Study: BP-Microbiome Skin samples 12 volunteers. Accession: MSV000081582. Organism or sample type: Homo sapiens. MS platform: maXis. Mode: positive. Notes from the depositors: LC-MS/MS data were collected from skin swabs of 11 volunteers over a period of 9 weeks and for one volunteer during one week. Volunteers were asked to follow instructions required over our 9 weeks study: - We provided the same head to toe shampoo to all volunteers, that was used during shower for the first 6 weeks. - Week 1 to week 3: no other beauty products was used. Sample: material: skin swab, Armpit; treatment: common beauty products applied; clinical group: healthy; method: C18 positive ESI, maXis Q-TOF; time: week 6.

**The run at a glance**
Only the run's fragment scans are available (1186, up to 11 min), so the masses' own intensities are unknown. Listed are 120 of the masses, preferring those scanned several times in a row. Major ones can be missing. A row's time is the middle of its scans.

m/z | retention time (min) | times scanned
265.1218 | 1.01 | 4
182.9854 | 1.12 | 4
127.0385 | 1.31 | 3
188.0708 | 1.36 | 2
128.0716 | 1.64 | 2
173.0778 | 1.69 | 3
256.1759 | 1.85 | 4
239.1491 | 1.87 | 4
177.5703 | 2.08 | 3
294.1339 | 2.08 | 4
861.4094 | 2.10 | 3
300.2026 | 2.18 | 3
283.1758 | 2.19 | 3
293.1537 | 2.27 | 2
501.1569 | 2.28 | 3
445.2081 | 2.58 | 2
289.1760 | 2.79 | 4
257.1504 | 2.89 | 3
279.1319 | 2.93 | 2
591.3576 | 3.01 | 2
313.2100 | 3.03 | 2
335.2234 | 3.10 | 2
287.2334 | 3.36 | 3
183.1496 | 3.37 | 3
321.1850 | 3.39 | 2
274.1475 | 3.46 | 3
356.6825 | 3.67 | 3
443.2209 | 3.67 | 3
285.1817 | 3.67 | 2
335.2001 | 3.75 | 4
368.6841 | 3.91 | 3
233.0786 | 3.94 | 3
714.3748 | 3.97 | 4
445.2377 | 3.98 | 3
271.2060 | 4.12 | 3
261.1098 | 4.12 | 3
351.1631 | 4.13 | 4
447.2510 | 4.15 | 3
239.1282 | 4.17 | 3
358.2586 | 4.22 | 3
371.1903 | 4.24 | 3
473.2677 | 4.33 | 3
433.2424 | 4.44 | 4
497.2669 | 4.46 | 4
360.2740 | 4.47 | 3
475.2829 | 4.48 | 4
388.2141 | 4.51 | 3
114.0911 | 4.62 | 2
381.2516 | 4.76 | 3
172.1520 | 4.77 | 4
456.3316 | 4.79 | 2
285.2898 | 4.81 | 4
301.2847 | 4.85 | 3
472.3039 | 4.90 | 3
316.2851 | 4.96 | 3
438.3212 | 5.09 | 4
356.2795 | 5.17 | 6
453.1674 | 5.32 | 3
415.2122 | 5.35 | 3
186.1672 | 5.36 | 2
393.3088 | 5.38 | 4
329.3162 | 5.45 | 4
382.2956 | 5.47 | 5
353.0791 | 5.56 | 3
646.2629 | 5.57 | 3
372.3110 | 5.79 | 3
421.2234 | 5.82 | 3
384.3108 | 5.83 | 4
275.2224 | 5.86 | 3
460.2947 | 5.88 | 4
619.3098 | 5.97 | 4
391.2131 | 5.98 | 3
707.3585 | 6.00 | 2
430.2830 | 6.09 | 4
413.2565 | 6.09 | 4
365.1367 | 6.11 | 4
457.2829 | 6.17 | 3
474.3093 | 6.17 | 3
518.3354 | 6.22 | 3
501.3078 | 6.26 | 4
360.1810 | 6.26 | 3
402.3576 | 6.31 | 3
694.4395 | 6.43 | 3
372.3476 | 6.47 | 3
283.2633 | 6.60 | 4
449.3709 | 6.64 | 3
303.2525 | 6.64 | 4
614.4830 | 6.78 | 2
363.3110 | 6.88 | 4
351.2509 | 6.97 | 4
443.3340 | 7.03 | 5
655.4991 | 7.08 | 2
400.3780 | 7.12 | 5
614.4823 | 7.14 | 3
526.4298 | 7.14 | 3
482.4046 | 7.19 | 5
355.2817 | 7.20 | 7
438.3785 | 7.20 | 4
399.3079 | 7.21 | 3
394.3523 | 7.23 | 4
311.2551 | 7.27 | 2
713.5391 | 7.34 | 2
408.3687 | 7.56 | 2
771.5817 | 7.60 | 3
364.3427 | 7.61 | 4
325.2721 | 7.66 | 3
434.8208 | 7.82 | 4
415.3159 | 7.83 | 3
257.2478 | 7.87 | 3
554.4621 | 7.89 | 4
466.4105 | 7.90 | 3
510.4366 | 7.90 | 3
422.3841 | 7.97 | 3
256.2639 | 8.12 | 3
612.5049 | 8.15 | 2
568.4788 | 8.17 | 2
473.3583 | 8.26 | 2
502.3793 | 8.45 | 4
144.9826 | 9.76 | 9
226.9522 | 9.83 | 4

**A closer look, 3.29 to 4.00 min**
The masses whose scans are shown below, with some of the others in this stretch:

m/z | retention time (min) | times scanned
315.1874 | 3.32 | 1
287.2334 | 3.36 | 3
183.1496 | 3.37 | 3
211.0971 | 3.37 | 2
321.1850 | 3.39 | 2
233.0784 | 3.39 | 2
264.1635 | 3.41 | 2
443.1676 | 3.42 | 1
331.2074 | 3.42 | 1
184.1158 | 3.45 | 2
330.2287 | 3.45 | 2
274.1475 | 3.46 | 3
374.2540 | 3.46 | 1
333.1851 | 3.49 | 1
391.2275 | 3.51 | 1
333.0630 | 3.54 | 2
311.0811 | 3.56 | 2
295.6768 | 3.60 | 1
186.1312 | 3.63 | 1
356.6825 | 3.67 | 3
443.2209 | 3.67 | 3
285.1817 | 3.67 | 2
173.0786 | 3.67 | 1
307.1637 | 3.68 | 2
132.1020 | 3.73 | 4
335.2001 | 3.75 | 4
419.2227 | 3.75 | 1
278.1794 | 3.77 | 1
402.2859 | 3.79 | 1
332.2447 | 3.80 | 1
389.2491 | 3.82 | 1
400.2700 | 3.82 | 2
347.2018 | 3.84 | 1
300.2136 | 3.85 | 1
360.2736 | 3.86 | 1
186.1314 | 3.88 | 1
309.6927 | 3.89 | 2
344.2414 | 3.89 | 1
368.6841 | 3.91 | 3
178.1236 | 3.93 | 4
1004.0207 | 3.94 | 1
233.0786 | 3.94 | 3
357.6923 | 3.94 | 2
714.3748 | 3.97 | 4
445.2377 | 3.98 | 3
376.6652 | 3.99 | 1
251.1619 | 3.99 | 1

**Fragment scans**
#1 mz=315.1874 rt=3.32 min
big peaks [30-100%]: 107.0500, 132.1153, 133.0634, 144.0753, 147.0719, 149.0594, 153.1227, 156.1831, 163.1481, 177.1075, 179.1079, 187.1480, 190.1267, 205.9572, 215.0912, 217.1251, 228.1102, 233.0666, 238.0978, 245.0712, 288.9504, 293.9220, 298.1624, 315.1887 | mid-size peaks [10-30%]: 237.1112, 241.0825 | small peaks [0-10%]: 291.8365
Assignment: Precursor loses NH3 to 298.1624. Fragments with one fitting formula: 163.1481 C12H19+, 107.0500 C7H7O+. No confident formula. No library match.

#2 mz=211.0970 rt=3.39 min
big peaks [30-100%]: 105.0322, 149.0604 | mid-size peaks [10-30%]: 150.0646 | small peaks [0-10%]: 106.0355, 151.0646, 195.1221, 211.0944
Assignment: Likely 2-(2-Hydroxyethoxy)ethyl benzoate, O=C(OCCOCCO)c1ccccc1 (C11H14O4, [M+H]+). Class: Benzene and substituted derivatives. This scan alone may not settle the call.
Peaks: 105.0322 C7H5O+ benzoyl; 149.0604 C9H9O2+ (loss of C2H6O2); 211.0944 precursor
Candidates for C11H14O4 [M+H]+, with the chance of each: 0.77 2-(2-Hydroxyethoxy)ethyl benzoate, O=C(OCCOCCO)c1ccccc1; 0.23 not listed

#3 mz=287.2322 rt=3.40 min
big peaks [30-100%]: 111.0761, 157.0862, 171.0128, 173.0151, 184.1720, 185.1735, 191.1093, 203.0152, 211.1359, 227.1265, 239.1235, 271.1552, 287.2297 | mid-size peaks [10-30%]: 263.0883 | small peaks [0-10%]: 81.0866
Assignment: The ion is C15H31N2O3+. This scan alone may not settle the call. Some main peaks are unassigned, so the spectrum may be mixed.

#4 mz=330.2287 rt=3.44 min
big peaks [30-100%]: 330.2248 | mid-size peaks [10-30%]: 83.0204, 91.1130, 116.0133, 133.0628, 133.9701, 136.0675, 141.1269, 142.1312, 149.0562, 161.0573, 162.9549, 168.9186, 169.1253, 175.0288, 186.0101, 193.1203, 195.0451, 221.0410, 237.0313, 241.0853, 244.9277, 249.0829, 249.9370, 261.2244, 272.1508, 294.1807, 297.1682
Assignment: Best ion formula, uncertain: C17H32NO5+. This scan alone may not settle the call. Some main peaks are unassigned, so the spectrum may be mixed.

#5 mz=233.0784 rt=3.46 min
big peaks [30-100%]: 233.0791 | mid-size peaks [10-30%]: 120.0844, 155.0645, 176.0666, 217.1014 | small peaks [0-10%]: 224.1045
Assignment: Elutes with scan 2, and the two masses fit one molecule, C11H14O4, as [M+H]+ there and [M+Na]+ here. That would make the ion C11H14NaO4+.

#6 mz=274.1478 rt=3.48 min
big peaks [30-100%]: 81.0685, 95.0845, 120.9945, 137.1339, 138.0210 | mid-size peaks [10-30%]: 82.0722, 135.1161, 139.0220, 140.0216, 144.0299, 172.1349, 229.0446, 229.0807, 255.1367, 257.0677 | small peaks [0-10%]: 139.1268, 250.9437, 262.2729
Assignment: C13H24NO3S+; most likely C13H23NO3S as [M+H]+. No structure assigned. This scan alone may not settle the call.
Peaks: 81.0685 C6H9+; 95.0845 C7H11+; 120.9945 C3H5O3S+; 135.1161 C10H15+; 138.0210 C3H8NO3S+

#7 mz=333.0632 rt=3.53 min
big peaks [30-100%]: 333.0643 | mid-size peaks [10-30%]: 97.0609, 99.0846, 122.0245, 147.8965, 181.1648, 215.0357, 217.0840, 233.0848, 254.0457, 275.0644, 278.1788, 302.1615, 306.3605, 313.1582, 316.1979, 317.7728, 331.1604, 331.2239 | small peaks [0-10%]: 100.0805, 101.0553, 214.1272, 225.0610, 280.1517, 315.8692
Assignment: The ion is C12H14N4NaO4S+. This ion alone may not settle the call.

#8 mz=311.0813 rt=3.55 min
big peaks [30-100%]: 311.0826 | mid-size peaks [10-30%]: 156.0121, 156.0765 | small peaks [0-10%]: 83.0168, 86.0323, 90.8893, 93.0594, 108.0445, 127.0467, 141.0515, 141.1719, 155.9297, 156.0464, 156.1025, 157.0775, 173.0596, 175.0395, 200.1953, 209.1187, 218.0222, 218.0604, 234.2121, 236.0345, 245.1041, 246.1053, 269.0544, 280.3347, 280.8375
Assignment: [M+H]+ of C12H14N4O4S; best candidate, uncertain: Sulfadimethoxine, COc1cc(NS(=O)(=O)c2ccc(N)cc2)nc(OC)n1. Class: Benzene and substituted derivatives.
Peaks: 108.0445 C6H6NO+; 156.0121 C6H6NO2S+; 156.0765 C6H10N3O2+; 175.0395 C10H7O3+; 218.0222 C6H8N3O4S+ (loss of C6H7N); 245.1041 C12H13N4O2+ (loss of H2O2S); 311.0826 precursor
Candidates for C12H14N4O4S [M+H]+, with the chance of each: 0.56 Sulfadimethoxine, COc1cc(NS(=O)(=O)c2ccc(N)cc2)nc(OC)n1; 0.18 Sulfadoxine, COc1ncnc(NS(=O)(=O)c2ccc(N)cc2)c1OC; 0.16 sulphamoprine, COc1cc(OC)nc(NS(=O)(=O)c2ccc(N)cc2)n1; 0.10 not listed

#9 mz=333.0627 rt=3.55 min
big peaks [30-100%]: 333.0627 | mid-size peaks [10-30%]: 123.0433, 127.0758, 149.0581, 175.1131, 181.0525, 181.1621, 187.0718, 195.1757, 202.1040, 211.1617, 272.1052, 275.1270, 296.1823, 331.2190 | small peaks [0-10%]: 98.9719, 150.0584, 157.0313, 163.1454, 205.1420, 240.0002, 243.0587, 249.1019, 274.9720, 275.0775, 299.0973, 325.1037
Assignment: Elutes with scan 8, and together they fit one molecule, C12H14N4O4S, as [M+H]+ there and [M+Na]+ here. So this ion is probably C12H14N4NaO4S+.

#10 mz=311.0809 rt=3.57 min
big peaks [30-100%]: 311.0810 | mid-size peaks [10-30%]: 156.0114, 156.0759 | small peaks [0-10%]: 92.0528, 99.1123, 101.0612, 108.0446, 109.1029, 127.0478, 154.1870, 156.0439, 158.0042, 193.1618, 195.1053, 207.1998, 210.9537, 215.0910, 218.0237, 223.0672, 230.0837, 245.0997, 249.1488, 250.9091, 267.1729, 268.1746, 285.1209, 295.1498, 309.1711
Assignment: [M+H]+ of C12H14N4O4S; best candidate, uncertain: Sulfadimethoxine, COc1cc(NS(=O)(=O)c2ccc(N)cc2)nc(OC)n1.

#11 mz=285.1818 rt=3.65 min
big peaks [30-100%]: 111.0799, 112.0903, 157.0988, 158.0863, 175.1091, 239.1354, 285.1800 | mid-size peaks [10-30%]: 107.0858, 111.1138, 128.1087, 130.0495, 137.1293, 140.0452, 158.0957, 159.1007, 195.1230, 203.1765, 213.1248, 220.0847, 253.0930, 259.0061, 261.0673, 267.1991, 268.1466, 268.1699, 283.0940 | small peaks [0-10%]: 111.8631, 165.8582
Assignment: The ion is C14H25N2O4+. This scan alone may not settle the call. Some main peaks are unassigned, so the spectrum may be mixed.

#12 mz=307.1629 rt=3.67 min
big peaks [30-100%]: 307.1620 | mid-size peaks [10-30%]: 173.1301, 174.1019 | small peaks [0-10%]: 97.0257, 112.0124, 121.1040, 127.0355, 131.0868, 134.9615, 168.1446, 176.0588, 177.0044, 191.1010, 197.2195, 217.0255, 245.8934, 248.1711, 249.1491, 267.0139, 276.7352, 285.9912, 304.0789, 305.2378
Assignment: The ion is C14H24N2NaO4+. This ion alone may not settle the call.

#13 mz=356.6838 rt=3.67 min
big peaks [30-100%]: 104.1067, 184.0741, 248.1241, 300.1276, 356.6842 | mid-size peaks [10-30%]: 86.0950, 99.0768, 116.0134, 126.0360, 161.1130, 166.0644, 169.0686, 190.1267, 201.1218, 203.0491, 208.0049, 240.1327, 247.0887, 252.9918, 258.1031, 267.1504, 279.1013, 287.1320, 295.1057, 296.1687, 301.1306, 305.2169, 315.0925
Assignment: Fragments with one fitting formula: 104.1067 C5H14NO+, 86.0950 C5H12N+. No confident formula. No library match.

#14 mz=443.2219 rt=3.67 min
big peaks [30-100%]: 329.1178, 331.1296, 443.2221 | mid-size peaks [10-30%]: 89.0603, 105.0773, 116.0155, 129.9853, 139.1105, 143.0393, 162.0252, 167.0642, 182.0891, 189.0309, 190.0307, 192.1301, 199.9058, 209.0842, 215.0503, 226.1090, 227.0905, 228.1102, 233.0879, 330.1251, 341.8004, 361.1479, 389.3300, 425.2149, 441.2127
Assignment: Fragments with one fitting formula: 89.0603 C4H9O2+. Formula candidates: C21H35N2O6S+, score 0.21. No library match.

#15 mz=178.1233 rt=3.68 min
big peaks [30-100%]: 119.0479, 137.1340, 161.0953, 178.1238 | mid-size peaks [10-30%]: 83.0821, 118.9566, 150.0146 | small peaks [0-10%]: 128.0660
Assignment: Best ion formula, uncertain: C11H16NO+.

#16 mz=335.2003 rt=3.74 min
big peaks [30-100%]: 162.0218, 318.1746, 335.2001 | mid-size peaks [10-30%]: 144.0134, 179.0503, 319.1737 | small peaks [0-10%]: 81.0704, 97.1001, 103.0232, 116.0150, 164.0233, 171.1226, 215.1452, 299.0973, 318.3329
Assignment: Best ion formula, uncertain: C15H31N2O4S+.
Peaks: 81.0704 C6H9+; 97.1001 C7H13+; 116.0150 C4H6NOS+; 162.0218 C5H8NO3S+; 215.1452 C12H23OS+; 318.1746 C15H28NO4S+ (loss of NH3); 335.2001 precursor

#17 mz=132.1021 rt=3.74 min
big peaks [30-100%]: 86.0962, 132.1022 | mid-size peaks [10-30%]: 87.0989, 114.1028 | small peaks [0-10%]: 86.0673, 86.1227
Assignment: [M+H]+ of C6H13NO2; a weak lead is Leucine, CC(C)CC(N)C(=O)O or something close to it. Class: Carboxylic acids and derivatives. This scan alone may not settle the call.
Peaks: 86.0962 C5H12N+ (loss of CH2O2); 132.1022 precursor

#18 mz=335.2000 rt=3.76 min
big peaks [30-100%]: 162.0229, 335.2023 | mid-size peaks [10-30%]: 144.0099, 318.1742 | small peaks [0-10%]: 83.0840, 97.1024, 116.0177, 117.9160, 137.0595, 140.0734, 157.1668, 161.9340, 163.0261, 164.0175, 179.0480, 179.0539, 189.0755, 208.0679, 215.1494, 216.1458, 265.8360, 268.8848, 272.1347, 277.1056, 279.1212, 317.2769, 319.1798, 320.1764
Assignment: Best ion formula, uncertain: C15H31N2O4S+.
Peaks: 83.0840 C6H11+; 97.1024 C7H13+; 116.0177 C4H6NOS+; 137.0595 C8H9O2+; 144.0099 C5H6NO2S+; 162.0229 C5H8NO3S+; 164.0175 C8H6NOS+; 179.0539 C10H11OS+; 318.1742 C15H28NO4S+ (loss of NH3); 335.2023 precursor

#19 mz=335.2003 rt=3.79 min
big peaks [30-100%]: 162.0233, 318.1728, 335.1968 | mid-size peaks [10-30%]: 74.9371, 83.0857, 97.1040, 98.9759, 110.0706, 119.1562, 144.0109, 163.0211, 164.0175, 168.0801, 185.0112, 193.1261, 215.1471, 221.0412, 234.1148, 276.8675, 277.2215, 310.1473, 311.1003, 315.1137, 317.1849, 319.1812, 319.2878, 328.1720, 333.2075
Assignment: Precursor loses NH3 to 318.1728. Fragments with one fitting formula: 83.0857 C6H11+. Formula candidates: C15H31N2O4S+, score 0.46. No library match.

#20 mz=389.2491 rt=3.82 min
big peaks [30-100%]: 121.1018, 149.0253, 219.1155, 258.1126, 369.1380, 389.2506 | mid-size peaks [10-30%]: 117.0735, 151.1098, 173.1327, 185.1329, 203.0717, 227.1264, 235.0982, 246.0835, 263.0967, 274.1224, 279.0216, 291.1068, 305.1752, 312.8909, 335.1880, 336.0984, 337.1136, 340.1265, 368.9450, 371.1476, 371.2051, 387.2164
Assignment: Fragments with one fitting formula: 173.1327 C13H17+, 121.1018 C9H13+. No confident formula. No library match.

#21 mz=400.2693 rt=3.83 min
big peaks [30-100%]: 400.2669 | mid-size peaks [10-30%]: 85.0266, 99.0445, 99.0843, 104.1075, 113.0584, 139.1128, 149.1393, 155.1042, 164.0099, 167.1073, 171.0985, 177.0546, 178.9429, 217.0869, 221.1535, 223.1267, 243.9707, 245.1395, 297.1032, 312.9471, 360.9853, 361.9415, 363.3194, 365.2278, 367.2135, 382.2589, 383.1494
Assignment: Precursor loses H2O to 382.2589. Fragments with one fitting formula: 149.1393 C5H17N4O+, 139.1128 C9H15O+, 104.1075 C5H14NO+. No confident formula. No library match.

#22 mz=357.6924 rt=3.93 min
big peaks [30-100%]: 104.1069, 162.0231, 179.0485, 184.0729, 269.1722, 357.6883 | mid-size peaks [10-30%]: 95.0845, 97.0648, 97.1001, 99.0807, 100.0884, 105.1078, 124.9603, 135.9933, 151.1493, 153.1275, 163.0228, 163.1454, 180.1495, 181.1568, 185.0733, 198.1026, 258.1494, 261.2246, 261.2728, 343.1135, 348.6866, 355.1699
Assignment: Fragments with one fitting formula: 151.1493 C11H19+, 104.1069 C5H14NO+, 97.1001 C7H13+. No confident formula. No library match.

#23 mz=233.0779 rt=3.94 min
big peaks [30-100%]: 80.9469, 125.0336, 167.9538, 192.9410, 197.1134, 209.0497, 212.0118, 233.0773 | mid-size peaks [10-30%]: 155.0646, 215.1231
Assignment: Best ion formula, uncertain: C11H14NaO4+. This scan alone may not settle the call. Some main peaks are unassigned, so the spectrum may be mixed.

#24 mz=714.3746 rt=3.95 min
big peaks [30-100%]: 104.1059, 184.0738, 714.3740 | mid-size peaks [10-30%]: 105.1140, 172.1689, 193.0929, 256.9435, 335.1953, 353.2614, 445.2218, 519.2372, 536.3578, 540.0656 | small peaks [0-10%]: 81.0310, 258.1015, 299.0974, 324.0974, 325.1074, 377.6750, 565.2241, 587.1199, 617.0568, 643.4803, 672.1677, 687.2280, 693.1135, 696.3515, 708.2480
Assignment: Fragments with one fitting formula: 105.1140 C3H13N4+, 104.1059 C5H14NO+. No confident formula. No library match.

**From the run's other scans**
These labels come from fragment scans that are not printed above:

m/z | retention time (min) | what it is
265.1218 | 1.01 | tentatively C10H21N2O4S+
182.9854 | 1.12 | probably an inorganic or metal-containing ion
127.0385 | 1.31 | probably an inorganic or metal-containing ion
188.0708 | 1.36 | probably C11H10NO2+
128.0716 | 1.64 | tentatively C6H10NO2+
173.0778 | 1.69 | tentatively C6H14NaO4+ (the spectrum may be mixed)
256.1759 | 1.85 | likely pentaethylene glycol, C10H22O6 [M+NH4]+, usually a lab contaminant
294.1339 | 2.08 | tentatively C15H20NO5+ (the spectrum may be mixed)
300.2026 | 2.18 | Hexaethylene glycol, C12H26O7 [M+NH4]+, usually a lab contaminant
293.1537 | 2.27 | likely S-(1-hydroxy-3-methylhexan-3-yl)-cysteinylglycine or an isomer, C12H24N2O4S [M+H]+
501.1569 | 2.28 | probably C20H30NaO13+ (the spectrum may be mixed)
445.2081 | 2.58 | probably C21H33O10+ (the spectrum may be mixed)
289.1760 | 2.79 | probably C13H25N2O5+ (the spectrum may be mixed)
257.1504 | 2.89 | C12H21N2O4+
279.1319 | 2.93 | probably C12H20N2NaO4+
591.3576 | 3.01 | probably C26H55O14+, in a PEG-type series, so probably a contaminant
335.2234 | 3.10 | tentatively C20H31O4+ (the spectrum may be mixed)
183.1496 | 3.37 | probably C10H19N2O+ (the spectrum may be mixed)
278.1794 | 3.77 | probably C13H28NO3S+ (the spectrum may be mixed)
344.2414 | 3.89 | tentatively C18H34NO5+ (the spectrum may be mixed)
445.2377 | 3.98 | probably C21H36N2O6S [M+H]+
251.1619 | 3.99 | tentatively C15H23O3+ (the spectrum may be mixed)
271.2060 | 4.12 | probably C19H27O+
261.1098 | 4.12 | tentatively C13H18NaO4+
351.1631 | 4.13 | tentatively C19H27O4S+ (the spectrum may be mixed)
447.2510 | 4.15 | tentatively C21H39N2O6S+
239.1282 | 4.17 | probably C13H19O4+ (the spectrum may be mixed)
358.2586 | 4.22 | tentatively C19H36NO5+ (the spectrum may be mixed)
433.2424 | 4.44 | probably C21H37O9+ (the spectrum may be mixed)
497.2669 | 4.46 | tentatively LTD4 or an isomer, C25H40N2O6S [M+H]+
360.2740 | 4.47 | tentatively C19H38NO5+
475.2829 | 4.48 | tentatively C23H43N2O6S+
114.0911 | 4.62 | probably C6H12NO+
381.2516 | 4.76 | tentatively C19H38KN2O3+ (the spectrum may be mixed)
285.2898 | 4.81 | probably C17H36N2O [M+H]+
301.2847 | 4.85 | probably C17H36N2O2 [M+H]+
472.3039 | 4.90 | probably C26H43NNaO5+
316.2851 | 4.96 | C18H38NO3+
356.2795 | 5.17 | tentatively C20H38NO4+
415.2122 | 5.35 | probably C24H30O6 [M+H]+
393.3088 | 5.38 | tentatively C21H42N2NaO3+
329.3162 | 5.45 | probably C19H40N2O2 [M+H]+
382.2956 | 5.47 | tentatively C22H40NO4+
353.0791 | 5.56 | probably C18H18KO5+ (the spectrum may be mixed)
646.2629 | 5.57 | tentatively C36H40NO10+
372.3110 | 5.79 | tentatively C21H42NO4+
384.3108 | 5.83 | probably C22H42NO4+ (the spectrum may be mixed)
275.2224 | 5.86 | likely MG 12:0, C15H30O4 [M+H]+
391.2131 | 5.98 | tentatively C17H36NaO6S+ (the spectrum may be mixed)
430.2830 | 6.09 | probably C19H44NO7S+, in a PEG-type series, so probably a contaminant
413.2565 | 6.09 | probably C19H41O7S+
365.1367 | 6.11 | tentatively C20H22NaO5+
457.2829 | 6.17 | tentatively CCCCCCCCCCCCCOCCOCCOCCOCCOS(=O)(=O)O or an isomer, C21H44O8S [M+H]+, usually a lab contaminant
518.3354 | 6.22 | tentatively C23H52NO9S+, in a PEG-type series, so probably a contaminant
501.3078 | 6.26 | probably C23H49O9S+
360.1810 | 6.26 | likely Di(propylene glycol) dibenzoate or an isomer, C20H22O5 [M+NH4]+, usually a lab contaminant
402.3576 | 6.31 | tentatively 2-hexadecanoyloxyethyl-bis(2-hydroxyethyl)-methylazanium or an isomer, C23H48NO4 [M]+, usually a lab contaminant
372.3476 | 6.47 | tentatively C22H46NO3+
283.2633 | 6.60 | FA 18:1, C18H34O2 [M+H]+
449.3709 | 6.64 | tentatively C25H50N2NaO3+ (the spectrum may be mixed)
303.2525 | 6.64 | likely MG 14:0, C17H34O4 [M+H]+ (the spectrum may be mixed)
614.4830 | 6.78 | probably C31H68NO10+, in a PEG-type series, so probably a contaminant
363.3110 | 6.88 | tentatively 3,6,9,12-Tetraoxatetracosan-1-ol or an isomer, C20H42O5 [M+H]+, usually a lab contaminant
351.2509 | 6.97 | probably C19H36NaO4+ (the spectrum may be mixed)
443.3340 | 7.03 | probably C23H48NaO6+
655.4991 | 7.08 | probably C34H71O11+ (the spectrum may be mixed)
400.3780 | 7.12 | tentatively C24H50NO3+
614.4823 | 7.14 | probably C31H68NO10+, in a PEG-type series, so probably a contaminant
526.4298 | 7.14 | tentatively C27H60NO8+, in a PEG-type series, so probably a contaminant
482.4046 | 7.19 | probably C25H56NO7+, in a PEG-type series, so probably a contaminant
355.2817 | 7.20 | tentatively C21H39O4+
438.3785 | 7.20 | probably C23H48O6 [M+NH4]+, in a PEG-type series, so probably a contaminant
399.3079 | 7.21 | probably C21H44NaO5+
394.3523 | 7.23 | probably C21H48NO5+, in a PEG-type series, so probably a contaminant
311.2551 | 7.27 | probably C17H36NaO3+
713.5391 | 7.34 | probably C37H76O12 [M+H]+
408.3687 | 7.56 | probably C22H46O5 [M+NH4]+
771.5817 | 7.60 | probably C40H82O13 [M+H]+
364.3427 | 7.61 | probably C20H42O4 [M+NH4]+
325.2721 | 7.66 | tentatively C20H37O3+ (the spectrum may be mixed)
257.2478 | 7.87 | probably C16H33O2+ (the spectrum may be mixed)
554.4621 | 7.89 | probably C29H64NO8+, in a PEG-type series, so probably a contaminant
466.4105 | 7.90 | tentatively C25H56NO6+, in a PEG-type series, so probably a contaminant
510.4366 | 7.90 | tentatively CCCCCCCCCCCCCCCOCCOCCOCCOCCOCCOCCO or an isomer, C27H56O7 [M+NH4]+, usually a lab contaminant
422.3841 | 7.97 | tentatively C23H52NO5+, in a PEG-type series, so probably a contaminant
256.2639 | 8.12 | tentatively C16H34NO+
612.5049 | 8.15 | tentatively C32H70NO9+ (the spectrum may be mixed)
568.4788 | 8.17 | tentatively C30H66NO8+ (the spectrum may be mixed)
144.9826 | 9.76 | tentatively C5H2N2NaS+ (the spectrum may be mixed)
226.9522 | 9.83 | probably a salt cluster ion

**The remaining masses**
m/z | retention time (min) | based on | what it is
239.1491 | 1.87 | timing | probably [M+H]+ of the molecule that gives 256.1759 (likely pentaethylene glycol), usually a lab contaminant
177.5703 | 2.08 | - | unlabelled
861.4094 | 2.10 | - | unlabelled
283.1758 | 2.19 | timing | probably [M+H]+ of the molecule that gives 300.2026 (Hexaethylene glycol), usually a lab contaminant
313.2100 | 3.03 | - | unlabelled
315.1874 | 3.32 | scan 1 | unlabelled
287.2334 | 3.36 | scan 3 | probably C15H31N2O3+ (the spectrum may be mixed)
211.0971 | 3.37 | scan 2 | likely 2-(2-Hydroxyethoxy)ethyl benzoate, C11H14O4 [M+H]+, usually a lab contaminant
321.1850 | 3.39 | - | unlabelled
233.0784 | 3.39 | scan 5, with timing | probably [M+Na]+ of the molecule that gives 211.0971 (likely 2-(2-Hydroxyethoxy)ethyl benzoate), usually a lab contaminant
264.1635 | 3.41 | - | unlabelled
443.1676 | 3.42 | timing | probably [2M+Na]+ of the molecule that gives 211.0971 (likely 2-(2-Hydroxyethoxy)ethyl benzoate), usually a lab contaminant
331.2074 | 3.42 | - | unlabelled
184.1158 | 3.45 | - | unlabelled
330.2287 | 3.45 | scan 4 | tentatively C17H32NO5+ (the spectrum may be mixed)
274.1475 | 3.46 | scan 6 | probably C13H23NO3S [M+H]+
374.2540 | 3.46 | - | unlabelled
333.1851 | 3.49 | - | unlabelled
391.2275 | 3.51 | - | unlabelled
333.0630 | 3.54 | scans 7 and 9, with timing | probably [M+Na]+ of the molecule that gives 311.0811 (tentatively Sulfadimethoxine), often an added standard
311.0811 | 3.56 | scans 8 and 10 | tentatively Sulfadimethoxine, C12H14N4O4S [M+H]+, often an added standard
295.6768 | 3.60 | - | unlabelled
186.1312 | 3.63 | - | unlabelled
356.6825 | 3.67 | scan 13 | unlabelled
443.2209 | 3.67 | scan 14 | unlabelled
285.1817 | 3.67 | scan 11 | probably C14H25N2O4+ (the spectrum may be mixed)
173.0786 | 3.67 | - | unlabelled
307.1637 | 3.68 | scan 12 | probably C14H24N2NaO4+
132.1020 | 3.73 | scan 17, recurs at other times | tentatively Leucine or an isomer, C6H13NO2 [M+H]+ (perhaps background, or a peak's tail)
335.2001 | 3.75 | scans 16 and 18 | tentatively C15H31N2O4S+
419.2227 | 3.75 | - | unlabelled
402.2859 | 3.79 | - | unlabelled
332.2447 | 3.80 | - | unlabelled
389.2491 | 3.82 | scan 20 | unlabelled
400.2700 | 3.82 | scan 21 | unlabelled
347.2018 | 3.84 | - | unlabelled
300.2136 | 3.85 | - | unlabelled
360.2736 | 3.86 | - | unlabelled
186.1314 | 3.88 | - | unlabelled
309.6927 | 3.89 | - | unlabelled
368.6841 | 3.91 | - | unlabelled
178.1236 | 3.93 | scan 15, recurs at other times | tentatively C11H16NO+ (perhaps background, or a peak's tail)
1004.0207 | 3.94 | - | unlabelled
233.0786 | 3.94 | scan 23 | tentatively C11H14NaO4+ (the spectrum may be mixed)
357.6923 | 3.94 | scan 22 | unlabelled
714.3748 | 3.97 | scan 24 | unlabelled
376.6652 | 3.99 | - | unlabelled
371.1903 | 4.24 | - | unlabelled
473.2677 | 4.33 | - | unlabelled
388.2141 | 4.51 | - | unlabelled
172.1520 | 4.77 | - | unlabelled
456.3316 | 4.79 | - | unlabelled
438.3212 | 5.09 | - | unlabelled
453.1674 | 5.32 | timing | probably [M+K]+ of the molecule that gives 415.2122 (C24H30O6)
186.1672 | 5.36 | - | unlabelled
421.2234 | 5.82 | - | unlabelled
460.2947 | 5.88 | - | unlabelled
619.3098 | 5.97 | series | probably an ethoxylated polymer, in a series with steps of C2H4O
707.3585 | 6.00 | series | probably an ethoxylated polymer, in a series with steps of C2H4O
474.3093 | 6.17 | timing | probably [M+NH4]+ of the molecule that gives 457.2829 (tentatively CCCCCCCCCCCCCOCCOCCOCCOCCOS(=O)(=O)O or an isomer), usually a lab contaminant
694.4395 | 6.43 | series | probably an ethoxylated polymer, in a series with steps of C2H4O
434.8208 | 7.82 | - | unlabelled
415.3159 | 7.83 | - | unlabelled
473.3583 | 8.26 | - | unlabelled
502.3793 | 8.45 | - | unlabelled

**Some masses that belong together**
- At 1.85 min, 2 masses probably come from one molecule, likely pentaethylene glycol (C10H22O6), usually a lab contaminant: 256.1759 [M+NH4]+ and 239.1491 [M+H]+.
- At 2.18 min, 2 masses probably come from one molecule, Hexaethylene glycol (C12H26O7), usually a lab contaminant: 300.2026 [M+NH4]+ and 283.1758 [M+H]+.
- At 3.37 min, 3 masses probably come from one molecule, likely 2-(2-Hydroxyethoxy)ethyl benzoate (C11H14O4), usually a lab contaminant: 211.0971 [M+H]+, 233.0784 [M+Na]+ and 443.1676 [2M+Na]+.
- At 3.56 min, 2 masses probably come from one molecule, tentatively Sulfadimethoxine (C12H14N4O4S), often an added standard: 311.0811 [M+H]+ and 333.0630 [M+Na]+.
- At 5.35 min, 2 masses probably come from one molecule, C24H30O6: 415.2122 [M+H]+ and 453.1674 [M+K]+.
- At 6.17 min, 2 masses probably come from one molecule, tentatively CCCCCCCCCCCCCOCCOCCOCCOCCOS(=O)(=O)O or an isomer (C21H44O8S), usually a lab contaminant: 457.2829 [M+H]+ and 474.3093 [M+NH4]+.